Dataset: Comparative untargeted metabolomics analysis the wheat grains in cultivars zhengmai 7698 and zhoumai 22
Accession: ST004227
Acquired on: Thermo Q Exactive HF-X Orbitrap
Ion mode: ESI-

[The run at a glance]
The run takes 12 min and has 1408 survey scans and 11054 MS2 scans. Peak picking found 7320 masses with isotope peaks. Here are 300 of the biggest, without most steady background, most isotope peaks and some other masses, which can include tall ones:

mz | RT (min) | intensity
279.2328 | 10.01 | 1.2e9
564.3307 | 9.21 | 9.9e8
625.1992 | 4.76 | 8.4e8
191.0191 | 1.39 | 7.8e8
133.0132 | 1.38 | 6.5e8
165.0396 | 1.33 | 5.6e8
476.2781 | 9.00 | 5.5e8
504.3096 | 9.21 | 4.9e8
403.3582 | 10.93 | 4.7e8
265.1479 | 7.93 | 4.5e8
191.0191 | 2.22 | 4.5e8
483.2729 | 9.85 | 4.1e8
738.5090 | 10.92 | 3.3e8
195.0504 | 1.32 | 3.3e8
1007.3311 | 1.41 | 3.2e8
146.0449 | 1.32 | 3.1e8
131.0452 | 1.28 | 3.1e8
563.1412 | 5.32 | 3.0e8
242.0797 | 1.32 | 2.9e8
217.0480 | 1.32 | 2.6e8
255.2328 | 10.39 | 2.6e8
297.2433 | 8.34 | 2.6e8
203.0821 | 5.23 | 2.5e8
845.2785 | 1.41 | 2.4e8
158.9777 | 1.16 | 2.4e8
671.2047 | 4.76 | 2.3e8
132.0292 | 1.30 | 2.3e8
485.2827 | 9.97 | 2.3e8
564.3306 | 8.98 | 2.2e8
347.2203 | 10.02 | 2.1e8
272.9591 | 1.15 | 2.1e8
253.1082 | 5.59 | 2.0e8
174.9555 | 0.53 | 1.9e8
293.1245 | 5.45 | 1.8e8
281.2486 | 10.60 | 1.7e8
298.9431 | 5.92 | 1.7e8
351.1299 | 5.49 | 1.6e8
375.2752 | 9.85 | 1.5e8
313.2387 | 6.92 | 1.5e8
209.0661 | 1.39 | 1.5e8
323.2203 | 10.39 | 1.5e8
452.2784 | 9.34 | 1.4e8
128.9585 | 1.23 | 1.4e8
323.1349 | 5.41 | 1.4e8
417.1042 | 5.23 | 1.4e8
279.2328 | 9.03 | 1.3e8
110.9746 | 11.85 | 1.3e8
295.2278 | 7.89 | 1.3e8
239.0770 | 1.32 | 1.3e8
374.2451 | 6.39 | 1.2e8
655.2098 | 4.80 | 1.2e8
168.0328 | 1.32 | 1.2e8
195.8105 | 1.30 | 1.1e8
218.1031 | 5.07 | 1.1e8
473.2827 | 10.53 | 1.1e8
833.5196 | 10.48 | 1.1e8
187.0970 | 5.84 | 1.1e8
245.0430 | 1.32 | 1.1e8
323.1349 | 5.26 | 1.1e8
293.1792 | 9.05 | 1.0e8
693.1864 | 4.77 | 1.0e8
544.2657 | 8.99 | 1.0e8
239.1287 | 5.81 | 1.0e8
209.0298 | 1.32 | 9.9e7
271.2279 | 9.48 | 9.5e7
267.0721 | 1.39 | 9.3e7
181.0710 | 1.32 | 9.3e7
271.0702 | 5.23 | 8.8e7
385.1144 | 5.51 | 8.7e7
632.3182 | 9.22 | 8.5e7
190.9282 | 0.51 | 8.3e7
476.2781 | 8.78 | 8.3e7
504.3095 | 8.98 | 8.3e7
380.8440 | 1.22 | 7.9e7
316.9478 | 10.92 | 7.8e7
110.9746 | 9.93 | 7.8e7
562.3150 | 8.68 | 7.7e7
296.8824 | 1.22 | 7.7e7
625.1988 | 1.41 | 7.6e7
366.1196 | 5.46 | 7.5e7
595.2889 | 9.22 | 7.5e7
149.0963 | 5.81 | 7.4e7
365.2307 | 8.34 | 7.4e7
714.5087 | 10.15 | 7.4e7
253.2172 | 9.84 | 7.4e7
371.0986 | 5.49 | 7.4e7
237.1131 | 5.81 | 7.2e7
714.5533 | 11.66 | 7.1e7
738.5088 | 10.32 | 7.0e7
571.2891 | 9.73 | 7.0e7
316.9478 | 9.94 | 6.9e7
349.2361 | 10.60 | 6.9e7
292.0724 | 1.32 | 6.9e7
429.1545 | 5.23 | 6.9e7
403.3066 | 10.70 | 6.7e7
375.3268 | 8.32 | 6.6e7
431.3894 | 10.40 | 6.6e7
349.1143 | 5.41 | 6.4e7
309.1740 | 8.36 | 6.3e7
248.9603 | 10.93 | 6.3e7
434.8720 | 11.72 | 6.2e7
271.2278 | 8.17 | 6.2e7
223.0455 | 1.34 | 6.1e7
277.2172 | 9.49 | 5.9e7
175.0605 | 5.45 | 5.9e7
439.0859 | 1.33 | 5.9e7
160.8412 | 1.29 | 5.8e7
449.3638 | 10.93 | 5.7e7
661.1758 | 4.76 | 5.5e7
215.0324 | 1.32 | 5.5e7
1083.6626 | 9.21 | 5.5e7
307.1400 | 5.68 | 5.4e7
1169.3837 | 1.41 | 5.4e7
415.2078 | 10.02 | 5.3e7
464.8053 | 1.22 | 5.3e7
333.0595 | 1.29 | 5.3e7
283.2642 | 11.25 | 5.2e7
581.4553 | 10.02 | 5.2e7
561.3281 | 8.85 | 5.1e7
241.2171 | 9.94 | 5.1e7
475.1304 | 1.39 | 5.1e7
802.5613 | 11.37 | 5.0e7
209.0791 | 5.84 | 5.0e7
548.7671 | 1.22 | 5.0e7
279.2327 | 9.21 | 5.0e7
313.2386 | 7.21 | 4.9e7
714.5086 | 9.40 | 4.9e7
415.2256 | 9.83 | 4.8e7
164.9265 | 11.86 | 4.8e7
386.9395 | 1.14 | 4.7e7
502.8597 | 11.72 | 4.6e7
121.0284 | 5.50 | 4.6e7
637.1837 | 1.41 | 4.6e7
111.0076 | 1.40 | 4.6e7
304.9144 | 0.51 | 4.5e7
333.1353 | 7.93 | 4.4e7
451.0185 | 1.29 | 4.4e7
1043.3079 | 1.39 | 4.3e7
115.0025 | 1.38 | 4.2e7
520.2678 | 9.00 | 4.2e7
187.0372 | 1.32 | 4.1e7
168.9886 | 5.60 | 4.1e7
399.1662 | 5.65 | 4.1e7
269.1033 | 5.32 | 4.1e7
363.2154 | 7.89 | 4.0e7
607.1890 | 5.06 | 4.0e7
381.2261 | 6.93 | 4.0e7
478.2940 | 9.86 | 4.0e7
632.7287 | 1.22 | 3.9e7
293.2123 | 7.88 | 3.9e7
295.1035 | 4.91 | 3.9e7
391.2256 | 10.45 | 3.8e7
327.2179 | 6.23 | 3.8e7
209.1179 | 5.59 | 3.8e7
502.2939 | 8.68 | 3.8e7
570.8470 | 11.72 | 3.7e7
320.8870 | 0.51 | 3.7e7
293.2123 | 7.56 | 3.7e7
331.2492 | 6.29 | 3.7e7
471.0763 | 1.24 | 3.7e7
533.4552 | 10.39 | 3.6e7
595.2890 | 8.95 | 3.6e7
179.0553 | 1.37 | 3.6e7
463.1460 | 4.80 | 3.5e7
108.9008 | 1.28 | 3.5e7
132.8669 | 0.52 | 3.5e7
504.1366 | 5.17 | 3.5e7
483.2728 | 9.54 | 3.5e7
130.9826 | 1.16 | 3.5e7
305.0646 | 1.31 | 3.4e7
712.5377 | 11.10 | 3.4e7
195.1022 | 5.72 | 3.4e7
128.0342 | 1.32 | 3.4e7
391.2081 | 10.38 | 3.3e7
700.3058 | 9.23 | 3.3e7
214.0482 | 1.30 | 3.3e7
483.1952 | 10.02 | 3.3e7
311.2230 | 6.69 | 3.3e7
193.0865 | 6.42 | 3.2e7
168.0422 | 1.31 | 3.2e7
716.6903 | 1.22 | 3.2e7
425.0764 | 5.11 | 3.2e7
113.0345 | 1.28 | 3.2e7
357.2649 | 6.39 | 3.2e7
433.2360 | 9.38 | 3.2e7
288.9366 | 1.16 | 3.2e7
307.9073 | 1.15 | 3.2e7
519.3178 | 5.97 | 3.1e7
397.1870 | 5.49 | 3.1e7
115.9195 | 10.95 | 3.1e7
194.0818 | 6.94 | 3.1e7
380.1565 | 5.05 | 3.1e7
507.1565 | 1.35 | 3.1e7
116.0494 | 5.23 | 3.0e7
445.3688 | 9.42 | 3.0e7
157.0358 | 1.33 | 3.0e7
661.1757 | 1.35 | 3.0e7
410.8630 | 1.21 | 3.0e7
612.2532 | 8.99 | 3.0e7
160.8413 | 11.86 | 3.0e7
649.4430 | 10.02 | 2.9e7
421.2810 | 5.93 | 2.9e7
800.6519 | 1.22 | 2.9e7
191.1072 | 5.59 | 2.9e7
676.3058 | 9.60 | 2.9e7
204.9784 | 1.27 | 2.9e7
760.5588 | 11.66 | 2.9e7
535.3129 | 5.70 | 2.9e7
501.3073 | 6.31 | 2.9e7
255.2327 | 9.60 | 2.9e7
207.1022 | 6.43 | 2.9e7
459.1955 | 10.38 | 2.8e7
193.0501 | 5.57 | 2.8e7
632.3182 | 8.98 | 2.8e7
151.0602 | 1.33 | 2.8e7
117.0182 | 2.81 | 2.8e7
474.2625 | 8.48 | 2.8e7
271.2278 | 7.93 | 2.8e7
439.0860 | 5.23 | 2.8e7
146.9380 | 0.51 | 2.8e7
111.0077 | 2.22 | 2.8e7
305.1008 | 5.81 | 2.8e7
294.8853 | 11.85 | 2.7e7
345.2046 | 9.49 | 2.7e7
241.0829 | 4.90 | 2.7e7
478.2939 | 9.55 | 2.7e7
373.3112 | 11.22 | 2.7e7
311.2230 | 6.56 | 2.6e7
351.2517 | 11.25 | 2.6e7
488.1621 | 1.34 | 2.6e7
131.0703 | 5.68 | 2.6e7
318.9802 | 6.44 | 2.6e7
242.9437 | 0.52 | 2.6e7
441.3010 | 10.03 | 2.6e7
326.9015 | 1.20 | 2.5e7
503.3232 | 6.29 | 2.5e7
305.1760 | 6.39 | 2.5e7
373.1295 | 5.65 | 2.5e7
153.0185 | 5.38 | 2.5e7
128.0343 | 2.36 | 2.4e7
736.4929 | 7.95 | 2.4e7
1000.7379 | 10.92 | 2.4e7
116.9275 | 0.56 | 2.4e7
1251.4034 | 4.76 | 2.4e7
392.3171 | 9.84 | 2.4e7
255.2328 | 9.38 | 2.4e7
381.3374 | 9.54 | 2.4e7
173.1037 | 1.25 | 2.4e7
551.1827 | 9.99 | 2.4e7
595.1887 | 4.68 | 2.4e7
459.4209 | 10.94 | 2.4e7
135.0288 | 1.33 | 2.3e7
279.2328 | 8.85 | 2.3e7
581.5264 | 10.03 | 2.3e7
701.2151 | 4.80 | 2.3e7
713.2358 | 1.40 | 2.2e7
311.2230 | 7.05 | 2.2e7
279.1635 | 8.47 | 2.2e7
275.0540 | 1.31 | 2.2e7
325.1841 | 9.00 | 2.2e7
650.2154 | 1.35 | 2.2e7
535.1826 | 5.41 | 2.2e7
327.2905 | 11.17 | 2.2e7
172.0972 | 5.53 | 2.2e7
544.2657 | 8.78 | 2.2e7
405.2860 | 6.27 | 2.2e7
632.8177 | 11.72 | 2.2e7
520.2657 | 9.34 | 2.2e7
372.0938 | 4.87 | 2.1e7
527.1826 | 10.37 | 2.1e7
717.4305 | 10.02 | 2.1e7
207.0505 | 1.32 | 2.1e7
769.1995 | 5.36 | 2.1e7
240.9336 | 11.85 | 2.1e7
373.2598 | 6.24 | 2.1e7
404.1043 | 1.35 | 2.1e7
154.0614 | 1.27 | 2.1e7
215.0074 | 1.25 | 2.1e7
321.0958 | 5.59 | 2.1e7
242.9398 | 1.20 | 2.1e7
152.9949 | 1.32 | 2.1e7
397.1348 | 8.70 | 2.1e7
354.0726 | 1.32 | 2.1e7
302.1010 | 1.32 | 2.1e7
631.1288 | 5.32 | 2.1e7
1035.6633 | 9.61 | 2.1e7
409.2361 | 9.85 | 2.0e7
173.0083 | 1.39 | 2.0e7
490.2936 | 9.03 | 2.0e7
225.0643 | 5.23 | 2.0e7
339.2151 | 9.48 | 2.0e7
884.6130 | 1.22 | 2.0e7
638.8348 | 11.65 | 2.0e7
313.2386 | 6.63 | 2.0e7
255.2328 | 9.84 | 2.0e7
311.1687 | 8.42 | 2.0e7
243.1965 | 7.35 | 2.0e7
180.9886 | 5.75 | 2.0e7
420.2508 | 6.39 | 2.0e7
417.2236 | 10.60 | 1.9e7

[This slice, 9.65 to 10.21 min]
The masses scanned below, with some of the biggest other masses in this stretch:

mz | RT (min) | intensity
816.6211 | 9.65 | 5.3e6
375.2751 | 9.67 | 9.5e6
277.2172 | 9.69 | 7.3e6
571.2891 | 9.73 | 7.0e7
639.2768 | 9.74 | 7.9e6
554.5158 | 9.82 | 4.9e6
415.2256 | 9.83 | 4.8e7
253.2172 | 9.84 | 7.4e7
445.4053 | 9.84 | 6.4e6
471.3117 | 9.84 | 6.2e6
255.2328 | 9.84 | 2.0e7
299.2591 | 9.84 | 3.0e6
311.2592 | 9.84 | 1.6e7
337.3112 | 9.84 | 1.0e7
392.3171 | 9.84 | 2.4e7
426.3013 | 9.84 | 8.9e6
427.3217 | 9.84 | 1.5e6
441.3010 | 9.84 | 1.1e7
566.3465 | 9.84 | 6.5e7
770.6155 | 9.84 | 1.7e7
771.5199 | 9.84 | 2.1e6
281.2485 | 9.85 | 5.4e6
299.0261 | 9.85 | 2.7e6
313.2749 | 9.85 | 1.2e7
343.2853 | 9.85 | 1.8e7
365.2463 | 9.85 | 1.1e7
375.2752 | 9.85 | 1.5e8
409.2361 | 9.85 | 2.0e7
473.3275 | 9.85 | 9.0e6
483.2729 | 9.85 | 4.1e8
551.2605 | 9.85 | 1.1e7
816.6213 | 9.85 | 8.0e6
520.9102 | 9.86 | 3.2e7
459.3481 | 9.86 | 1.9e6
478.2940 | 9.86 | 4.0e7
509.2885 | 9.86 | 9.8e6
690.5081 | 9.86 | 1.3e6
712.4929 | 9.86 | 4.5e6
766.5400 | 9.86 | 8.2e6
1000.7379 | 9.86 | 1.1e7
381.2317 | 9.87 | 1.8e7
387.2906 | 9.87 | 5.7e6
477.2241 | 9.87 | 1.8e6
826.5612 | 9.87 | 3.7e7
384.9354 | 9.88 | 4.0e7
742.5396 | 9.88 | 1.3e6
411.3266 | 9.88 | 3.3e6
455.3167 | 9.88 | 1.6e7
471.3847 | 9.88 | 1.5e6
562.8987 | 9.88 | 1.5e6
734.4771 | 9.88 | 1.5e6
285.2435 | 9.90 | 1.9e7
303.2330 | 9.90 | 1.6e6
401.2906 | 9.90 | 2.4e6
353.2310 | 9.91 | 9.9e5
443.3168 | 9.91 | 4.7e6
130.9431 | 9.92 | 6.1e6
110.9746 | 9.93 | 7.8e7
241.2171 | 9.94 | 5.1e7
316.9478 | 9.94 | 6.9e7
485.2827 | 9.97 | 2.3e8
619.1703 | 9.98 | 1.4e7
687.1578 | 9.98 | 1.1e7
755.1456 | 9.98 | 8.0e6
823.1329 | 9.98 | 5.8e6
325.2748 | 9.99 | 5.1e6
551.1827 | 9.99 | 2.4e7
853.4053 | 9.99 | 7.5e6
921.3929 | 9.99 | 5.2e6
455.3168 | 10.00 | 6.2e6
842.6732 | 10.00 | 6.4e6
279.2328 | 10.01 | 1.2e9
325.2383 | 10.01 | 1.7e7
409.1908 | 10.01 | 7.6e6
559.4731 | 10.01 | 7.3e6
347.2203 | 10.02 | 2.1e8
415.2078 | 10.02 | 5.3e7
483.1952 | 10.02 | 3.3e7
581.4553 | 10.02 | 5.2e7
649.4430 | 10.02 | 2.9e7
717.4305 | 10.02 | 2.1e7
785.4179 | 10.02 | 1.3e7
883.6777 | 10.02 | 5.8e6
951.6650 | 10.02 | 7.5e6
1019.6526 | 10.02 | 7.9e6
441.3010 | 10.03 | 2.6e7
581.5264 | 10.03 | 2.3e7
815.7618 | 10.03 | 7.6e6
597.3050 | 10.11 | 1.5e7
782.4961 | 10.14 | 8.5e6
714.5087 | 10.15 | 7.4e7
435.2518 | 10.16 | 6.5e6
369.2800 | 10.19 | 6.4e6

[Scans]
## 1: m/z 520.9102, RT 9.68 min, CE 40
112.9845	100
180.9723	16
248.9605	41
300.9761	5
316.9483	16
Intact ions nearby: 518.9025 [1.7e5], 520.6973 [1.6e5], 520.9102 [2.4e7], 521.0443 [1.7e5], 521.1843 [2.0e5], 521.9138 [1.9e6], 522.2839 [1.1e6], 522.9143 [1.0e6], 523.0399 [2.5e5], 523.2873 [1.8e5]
Reads as inorganic or metal-containing ion.

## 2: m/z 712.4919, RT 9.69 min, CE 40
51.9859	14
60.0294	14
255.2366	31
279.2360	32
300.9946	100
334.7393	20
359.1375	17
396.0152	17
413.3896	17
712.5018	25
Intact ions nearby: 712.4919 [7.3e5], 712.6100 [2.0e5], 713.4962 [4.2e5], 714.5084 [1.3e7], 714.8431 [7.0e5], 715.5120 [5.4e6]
Ion formula probably C39H71NO8P-. A better scan would help confirm this.

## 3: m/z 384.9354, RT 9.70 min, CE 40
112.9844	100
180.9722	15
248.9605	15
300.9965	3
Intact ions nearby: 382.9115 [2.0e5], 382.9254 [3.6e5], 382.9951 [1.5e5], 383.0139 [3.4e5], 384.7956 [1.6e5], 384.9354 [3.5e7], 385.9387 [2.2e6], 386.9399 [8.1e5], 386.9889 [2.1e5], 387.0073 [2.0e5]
Probably not a sample metabolite as such: salt cluster ion, C6O6F9Na2-.

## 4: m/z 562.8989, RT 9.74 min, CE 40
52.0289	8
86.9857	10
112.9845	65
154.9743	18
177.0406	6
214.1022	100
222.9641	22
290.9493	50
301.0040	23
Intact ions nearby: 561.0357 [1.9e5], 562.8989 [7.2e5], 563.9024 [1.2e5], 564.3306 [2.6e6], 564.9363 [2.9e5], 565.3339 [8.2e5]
Reads as inorganic or metal-containing ion.

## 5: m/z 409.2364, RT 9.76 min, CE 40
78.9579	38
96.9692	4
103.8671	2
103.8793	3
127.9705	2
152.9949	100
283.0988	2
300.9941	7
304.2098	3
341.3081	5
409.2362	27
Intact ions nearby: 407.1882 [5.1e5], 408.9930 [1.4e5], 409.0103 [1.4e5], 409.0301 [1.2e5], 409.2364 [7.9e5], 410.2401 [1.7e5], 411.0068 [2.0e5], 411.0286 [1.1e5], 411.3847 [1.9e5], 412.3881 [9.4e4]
Fragment formulas: 152.9949 C3H6O5P-, 78.9579 O3P-. Likely the lipid LPA 16:0 (C19H39O7P, [M-H]-).

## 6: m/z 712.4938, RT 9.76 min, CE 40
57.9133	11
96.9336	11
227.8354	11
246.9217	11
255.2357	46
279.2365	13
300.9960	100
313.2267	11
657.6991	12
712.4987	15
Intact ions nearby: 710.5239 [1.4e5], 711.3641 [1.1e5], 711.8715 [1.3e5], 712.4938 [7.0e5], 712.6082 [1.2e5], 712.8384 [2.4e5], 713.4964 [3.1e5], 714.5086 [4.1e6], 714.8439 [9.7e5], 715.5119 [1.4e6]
Ion formula C39H71NO8P-; adduct and structure open. A better scan would help confirm this.

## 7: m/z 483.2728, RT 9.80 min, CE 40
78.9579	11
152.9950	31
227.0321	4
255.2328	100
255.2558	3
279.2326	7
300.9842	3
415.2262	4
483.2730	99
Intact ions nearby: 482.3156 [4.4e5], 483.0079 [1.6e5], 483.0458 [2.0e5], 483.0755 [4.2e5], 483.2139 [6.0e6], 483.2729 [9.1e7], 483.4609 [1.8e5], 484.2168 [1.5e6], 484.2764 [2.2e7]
Assigned product ions: 152.9950 C3H6O5P-, 78.9579 O3P-. Lipid: LPG 16:0 (C22H45O9P, [M-H]-).

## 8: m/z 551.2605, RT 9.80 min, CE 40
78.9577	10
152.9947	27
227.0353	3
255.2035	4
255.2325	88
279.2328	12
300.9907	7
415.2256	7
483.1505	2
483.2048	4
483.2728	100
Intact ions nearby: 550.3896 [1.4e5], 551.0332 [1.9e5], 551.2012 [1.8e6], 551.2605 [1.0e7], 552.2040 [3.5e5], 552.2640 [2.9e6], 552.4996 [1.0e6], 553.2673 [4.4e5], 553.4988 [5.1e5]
Comes out with scan 7, and the two masses fit one molecule, C22H45O9P, as [M-H]- there and [M-H+HCOONa]- here. That would make the ion C23H45NaO11P-.

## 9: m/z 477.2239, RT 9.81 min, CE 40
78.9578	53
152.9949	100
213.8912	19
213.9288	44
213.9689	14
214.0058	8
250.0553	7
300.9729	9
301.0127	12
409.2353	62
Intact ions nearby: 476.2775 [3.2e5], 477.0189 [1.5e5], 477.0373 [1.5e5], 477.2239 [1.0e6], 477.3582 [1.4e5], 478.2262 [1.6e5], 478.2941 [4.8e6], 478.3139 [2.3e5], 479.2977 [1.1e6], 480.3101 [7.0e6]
Elutes with scan 5, and together they fit one molecule, C19H39O7P, as [M-H]- there and [M-H+HCOONa]- here. Tentatively the lipid LPA 16:0 (C19H39O7P, [M-H+HCOONa]-). This ion alone may not settle the call.

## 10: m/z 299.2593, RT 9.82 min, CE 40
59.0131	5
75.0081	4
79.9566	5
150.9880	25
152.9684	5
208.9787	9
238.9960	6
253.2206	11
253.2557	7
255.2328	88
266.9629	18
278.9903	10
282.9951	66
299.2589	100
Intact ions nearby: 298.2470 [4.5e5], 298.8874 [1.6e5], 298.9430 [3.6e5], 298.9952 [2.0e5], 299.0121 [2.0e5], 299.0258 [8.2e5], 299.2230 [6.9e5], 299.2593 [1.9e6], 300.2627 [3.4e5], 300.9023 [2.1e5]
Peaks explained: 75.0081 C2H3O3-, 59.0131 C2H3O2-. Ion formula probably C18H35O3-. The spectrum may be mixed.

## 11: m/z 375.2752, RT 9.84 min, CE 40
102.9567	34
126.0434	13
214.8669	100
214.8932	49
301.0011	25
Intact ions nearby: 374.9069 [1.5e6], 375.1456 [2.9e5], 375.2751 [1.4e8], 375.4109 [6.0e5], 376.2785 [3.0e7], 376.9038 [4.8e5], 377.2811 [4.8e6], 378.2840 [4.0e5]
Ion formula probably C20H39O6-. Some main peaks are unassigned, so the spectrum may be mixed.

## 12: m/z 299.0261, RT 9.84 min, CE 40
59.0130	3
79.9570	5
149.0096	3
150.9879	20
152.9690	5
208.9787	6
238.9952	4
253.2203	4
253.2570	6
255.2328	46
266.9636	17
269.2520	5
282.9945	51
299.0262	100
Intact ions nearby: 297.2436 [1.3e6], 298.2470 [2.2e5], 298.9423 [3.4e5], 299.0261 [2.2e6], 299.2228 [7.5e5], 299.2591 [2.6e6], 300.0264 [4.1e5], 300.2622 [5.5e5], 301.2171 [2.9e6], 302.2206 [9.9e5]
Not annotated. The spectrum may be mixed.

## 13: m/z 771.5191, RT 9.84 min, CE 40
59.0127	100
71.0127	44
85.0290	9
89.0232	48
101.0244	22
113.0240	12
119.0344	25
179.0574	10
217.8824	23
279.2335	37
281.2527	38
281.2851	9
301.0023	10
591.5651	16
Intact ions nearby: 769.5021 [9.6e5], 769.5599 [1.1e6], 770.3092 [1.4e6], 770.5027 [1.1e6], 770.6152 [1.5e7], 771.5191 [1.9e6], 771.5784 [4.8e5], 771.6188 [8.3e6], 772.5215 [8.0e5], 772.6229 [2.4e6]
Not annotated. The spectrum may be mixed.

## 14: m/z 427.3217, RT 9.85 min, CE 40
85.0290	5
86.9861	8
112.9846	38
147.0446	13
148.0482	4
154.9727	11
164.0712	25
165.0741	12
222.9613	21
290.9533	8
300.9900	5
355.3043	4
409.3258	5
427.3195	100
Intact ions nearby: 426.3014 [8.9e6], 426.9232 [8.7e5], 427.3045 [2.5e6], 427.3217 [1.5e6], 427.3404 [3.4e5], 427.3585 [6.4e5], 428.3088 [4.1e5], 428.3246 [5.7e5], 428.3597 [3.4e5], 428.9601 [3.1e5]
Ion formula probably C28H43O3-. This ion alone may not settle the call. The spectrum may be mixed.

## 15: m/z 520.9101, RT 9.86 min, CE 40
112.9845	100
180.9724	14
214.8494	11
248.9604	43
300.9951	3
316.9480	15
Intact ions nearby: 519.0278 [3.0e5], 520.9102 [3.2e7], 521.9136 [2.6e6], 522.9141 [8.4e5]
Reads as inorganic or metal-containing ion.

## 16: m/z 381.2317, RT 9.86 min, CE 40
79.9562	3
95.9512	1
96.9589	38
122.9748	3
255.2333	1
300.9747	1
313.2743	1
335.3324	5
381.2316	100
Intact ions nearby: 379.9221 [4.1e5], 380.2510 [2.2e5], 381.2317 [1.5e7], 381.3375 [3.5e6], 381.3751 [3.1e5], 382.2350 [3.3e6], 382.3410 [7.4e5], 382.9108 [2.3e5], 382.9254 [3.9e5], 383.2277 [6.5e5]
Candidate ion formulas, none certain: C18H37O6S- 0.74. Assuming C18H37O6S-: assigned ions: 122.9748 C2H3O4S-, 96.9589 HO4S-.

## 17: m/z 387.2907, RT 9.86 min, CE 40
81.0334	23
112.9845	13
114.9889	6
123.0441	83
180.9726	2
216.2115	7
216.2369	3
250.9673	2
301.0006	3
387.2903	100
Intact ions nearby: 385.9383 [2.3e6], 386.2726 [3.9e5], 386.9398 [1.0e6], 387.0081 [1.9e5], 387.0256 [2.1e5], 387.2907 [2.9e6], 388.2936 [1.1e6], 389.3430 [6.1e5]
Candidate ion formulas, none certain: C25H39O3- 0.67. Top candidate: [M-H]- of C25H40O3. Assuming C25H39O3-: fragments: 123.0441 C7H7O2-, 81.0334 C5H5O-.

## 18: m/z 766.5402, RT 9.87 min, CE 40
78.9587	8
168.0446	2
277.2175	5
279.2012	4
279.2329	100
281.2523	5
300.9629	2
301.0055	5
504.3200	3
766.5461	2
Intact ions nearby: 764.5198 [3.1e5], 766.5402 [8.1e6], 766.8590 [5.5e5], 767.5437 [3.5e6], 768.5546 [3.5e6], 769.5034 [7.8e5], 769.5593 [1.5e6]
Ion formula C43H77NO8P-; adduct and structure open. A better scan would help confirm this.

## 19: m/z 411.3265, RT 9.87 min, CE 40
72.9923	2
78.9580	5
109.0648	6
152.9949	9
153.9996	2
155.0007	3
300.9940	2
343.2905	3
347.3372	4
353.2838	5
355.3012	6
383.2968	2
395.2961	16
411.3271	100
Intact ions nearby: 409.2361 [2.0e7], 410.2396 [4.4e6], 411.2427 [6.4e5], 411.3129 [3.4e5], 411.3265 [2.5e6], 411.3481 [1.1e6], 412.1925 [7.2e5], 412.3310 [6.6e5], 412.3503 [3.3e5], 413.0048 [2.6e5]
Not annotated. The spectrum may be mixed.

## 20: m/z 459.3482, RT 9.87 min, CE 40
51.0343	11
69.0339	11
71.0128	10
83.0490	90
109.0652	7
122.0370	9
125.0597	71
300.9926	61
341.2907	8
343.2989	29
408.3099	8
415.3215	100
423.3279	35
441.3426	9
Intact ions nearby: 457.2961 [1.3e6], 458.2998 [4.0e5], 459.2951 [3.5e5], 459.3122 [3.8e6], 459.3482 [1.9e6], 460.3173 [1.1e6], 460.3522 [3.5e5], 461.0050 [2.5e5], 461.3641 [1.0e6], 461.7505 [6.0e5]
Assigned ions: 125.0597 C7H9O2-, 83.0490 C5H7O-. C29H47O4-; most likely C29H48O4 as [M-H]-. No structure assigned. The spectrum may be mixed.

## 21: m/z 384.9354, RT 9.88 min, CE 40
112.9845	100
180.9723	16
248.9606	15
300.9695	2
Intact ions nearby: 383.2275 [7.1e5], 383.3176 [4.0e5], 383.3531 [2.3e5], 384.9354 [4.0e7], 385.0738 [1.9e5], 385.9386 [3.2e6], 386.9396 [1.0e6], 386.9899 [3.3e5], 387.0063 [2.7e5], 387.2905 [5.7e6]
Probably not a sample metabolite as such: salt cluster ion, C6O6F9Na2-.

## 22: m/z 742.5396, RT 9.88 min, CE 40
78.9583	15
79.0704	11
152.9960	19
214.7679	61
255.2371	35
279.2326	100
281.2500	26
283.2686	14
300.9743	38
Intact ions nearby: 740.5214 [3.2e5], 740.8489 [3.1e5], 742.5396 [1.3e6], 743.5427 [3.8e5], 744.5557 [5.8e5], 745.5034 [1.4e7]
Ion formula probably C41H77NO8P-.

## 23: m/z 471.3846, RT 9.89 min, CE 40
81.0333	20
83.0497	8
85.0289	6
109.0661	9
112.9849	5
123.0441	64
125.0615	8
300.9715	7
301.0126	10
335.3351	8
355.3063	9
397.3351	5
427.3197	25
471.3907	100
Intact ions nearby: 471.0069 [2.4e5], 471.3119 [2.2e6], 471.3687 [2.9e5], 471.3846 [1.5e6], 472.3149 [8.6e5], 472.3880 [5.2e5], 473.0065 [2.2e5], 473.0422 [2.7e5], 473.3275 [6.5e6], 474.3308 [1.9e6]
Unassigned. The spectrum may be mixed.

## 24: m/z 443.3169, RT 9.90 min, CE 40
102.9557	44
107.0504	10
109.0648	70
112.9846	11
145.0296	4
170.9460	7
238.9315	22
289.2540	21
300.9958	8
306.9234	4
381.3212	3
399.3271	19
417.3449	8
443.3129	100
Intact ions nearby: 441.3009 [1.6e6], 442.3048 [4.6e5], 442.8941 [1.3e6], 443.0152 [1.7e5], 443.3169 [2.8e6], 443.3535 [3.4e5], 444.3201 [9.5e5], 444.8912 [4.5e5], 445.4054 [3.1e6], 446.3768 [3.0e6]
Assigned product ions: 109.0648 C7H9O-, 107.0504 C7H7O-. Ion formula probably C28H43O4-.

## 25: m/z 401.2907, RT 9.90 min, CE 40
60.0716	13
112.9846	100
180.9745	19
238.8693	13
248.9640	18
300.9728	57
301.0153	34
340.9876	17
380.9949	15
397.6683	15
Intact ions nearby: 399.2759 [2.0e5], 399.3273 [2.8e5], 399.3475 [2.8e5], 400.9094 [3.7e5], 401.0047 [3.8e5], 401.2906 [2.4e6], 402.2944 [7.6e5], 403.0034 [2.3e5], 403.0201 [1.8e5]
Ion formula probably C22H41O6-. Some main peaks are unassigned, so the spectrum may be mixed.

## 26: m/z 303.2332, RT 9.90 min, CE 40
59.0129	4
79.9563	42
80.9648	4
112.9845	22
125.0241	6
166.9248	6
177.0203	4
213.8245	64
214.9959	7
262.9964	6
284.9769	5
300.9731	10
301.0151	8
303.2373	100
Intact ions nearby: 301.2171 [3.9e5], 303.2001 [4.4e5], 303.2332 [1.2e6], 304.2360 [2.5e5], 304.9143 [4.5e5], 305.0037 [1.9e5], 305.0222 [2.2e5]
Unassigned.

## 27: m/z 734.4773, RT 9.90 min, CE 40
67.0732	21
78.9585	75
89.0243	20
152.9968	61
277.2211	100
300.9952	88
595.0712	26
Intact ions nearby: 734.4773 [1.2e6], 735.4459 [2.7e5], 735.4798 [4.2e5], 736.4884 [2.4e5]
Peaks explained: 89.0243 C3H5O3-, 78.9585 O3P-. Ion formula probably C41H69NO8P-.

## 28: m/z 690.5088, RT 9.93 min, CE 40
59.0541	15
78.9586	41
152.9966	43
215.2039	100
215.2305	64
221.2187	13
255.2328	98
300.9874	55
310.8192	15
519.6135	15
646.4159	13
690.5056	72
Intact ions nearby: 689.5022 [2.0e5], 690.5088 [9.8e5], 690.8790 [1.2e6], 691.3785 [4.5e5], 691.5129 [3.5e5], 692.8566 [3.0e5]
Ion formula C37H73NO8P-; adduct and structure open. The spectrum may be mixed.

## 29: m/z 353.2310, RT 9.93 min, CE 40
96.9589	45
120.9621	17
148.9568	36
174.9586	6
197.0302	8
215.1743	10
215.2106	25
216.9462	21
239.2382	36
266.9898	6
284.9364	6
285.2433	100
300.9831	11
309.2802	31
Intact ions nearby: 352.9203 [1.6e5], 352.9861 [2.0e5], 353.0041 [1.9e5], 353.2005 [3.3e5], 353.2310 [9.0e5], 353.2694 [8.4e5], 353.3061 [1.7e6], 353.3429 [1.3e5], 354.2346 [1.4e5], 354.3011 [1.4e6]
Ion formula probably C18H34NaO5-. This ion alone may not settle the call. The spectrum may be mixed.

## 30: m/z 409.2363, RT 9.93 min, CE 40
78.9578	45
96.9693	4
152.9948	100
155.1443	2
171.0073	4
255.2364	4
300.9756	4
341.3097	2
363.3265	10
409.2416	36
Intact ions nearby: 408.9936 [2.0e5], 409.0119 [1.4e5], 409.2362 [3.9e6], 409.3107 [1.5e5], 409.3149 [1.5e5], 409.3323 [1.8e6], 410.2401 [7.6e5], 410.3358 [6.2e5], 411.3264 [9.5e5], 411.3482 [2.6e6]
Likely the lipid LPA 16:0 (C19H39O7P, [M-H]-).

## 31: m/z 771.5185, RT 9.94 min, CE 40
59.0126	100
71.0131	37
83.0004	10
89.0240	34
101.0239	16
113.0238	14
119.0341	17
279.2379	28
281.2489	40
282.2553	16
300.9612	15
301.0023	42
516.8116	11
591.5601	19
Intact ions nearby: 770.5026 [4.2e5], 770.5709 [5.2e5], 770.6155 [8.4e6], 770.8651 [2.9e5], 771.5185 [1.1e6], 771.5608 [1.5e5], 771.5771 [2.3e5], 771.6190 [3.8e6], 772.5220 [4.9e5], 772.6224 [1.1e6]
Unassigned. The spectrum may be mixed.

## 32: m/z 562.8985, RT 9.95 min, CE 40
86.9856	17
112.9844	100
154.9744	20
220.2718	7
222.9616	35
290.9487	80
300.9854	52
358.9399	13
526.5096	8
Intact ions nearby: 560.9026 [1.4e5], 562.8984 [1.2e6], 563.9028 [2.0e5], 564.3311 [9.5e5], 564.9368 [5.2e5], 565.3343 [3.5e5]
Reads as inorganic or metal-containing ion.

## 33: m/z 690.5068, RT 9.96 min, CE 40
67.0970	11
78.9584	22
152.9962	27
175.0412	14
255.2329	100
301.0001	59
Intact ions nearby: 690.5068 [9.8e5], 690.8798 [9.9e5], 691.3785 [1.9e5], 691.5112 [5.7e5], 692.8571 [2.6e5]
Ion formula C37H73NO8P-; adduct and structure open. The spectrum may be mixed.

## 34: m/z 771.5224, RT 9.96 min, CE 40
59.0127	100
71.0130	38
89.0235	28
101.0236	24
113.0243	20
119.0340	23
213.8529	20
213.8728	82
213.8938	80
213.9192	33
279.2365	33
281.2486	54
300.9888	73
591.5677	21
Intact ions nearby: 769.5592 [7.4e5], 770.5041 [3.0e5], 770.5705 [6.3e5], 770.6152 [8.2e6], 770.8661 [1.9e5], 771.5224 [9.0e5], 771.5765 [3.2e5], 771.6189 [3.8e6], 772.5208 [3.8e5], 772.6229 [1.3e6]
Unknown. The spectrum may be mixed.

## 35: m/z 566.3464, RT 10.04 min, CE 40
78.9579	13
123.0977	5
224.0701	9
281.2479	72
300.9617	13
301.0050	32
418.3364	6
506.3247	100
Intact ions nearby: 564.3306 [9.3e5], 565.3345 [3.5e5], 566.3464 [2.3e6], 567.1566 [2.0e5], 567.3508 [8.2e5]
Assigned product ions: 224.0701 C14H10NO2-, 78.9579 O3P-. LPC 18:1, C26H52NO7P, [M+HCOO]-; lysophosphatidylcholine by its class-specific fragments.

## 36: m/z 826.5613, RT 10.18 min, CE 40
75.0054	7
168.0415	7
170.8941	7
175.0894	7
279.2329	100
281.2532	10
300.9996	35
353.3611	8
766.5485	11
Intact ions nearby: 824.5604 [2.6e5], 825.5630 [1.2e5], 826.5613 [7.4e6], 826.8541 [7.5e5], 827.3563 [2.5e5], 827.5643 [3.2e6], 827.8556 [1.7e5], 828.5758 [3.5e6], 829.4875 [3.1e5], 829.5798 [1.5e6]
Ion formula probably C45H81NO10P-.

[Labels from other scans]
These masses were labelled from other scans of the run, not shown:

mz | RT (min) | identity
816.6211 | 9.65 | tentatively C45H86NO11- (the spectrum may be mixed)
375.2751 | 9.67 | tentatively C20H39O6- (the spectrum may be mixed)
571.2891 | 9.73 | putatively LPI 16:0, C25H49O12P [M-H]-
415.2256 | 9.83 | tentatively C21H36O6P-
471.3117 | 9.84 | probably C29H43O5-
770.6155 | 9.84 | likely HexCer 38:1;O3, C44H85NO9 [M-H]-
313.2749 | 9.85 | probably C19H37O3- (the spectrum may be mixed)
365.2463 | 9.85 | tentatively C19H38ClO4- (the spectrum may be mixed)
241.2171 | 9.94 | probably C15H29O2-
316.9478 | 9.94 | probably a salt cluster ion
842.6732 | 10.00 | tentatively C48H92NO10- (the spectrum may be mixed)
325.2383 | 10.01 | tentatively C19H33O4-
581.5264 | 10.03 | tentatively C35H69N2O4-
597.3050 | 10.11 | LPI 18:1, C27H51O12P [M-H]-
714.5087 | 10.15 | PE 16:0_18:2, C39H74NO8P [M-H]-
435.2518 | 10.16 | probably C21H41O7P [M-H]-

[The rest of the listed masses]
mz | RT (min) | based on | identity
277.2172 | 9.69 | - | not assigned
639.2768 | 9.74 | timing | probably [M-H+HCOONa]- of the molecule that gives 571.2891 (putatively LPI 16:0)
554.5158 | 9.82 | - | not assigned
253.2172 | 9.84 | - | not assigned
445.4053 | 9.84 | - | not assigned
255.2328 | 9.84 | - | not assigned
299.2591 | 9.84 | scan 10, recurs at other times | tentatively C18H35O3- (the spectrum may be mixed) (perhaps background, or a peak's tail)
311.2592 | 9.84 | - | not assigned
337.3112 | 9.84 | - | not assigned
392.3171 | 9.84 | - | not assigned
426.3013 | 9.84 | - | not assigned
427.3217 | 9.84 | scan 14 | tentatively C28H43O3- (the spectrum may be mixed)
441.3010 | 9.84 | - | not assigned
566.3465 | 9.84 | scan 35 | LPC 18:1, C26H52NO7P [M+HCOO]-
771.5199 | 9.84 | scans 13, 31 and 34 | not assigned
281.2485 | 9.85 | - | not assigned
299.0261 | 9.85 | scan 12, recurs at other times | not assigned (perhaps background, or a peak's tail)
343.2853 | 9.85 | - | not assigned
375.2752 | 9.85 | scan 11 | tentatively C20H39O6- (the spectrum may be mixed)
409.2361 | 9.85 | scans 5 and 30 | likely LPA 16:0, C19H39O7P [M-H]-
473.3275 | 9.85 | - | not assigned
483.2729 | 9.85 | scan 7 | LPG 16:0, C22H45O9P [M-H]-
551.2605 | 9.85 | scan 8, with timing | probably [M-H+HCOONa]- of the molecule that gives 483.2729 (LPG 16:0)
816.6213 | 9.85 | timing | probably [M+HCOO]- of the molecule that gives 770.6155 (likely HexCer 38:1;O3)
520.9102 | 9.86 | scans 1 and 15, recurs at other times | probably an inorganic or metal-containing ion (perhaps background, or a peak's tail)
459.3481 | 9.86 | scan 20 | probably C29H48O4 [M-H]- (the spectrum may be mixed)
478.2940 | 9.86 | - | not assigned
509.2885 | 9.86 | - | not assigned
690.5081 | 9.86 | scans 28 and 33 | probably C37H73NO8P- (the spectrum may be mixed)
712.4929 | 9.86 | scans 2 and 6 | tentatively C39H71NO8P-
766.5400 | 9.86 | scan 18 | probably C43H77NO8P-
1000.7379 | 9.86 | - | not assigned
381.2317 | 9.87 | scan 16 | not assigned
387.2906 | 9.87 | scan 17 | not assigned
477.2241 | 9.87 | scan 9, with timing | probably [M-H+HCOONa]- of the molecule that gives 409.2361 (likely LPA 16:0)
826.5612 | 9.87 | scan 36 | tentatively C45H81NO10P-
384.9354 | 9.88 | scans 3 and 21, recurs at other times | probably a salt cluster ion (perhaps background, or a peak's tail)
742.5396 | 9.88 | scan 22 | tentatively C41H77NO8P-
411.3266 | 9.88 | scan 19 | not assigned
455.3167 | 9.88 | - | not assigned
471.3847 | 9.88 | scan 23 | not assigned
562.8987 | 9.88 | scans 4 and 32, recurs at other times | probably an inorganic or metal-containing ion (perhaps background, or a peak's tail)
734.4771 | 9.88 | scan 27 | tentatively C41H69NO8P-
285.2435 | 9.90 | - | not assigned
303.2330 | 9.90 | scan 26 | not assigned
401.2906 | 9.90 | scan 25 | tentatively C22H41O6- (the spectrum may be mixed)
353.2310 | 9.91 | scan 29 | tentatively C18H34NaO5- (the spectrum may be mixed)
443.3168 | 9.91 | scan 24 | tentatively C28H43O4-
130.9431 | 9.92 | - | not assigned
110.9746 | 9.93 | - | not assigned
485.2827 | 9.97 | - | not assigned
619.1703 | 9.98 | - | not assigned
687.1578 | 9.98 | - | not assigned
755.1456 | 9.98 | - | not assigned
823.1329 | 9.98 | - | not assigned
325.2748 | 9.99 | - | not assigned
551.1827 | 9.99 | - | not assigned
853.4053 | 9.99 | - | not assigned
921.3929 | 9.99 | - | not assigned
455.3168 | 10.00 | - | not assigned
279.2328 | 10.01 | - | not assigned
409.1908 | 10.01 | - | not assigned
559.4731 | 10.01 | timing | probably [2M-H]- of the molecule that gives 325.2383 (tentatively C18H32O2)
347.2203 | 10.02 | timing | probably [M-H+HCOONa]- of the molecule that gives 325.2383 (tentatively C18H32O2)
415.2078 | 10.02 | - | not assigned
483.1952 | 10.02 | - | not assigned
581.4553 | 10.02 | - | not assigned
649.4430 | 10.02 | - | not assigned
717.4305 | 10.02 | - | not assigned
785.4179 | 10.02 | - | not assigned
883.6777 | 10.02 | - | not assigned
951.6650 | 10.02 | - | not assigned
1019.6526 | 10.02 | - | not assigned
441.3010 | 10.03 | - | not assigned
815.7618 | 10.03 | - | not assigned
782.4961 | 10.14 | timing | probably [M-H+HCOONa]- of the molecule that gives 714.5087 (PE 16:0_18:2)
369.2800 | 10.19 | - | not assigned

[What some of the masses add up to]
- At 9.73 min, 2 masses probably come from one molecule, putatively LPI 16:0 (C25H49O12P): 571.2891 [M-H]- and 639.2768 [M-H+HCOONa]-.
- At 9.84 min, 2 masses probably come from one molecule, likely HexCer 38:1;O3 (C44H85NO9): 770.6155 [M-H]- and 816.6213 [M+HCOO]-.
- At 9.85 min, 2 masses probably come from one molecule, LPG 16:0 (C22H45O9P): 483.2729 [M-H]- and 551.2605 [M-H+HCOONa]-.
- At 9.85 min, 2 masses probably come from one molecule, likely LPA 16:0 (C19H39O7P): 409.2361 [M-H]- and 477.2241 [M-H+HCOONa]-.
- At 10.01 min, 3 masses probably come from one molecule, C18H32O2: 325.2383 [M+HCOO]-, 347.2203 [M-H+HCOONa]- and 559.4731 [2M-H]-.
- At 10.15 min, 2 masses probably come from one molecule, PE 16:0_18:2 (C39H74NO8P): 714.5087 [M-H]- and 782.4961 [M-H+HCOONa]-.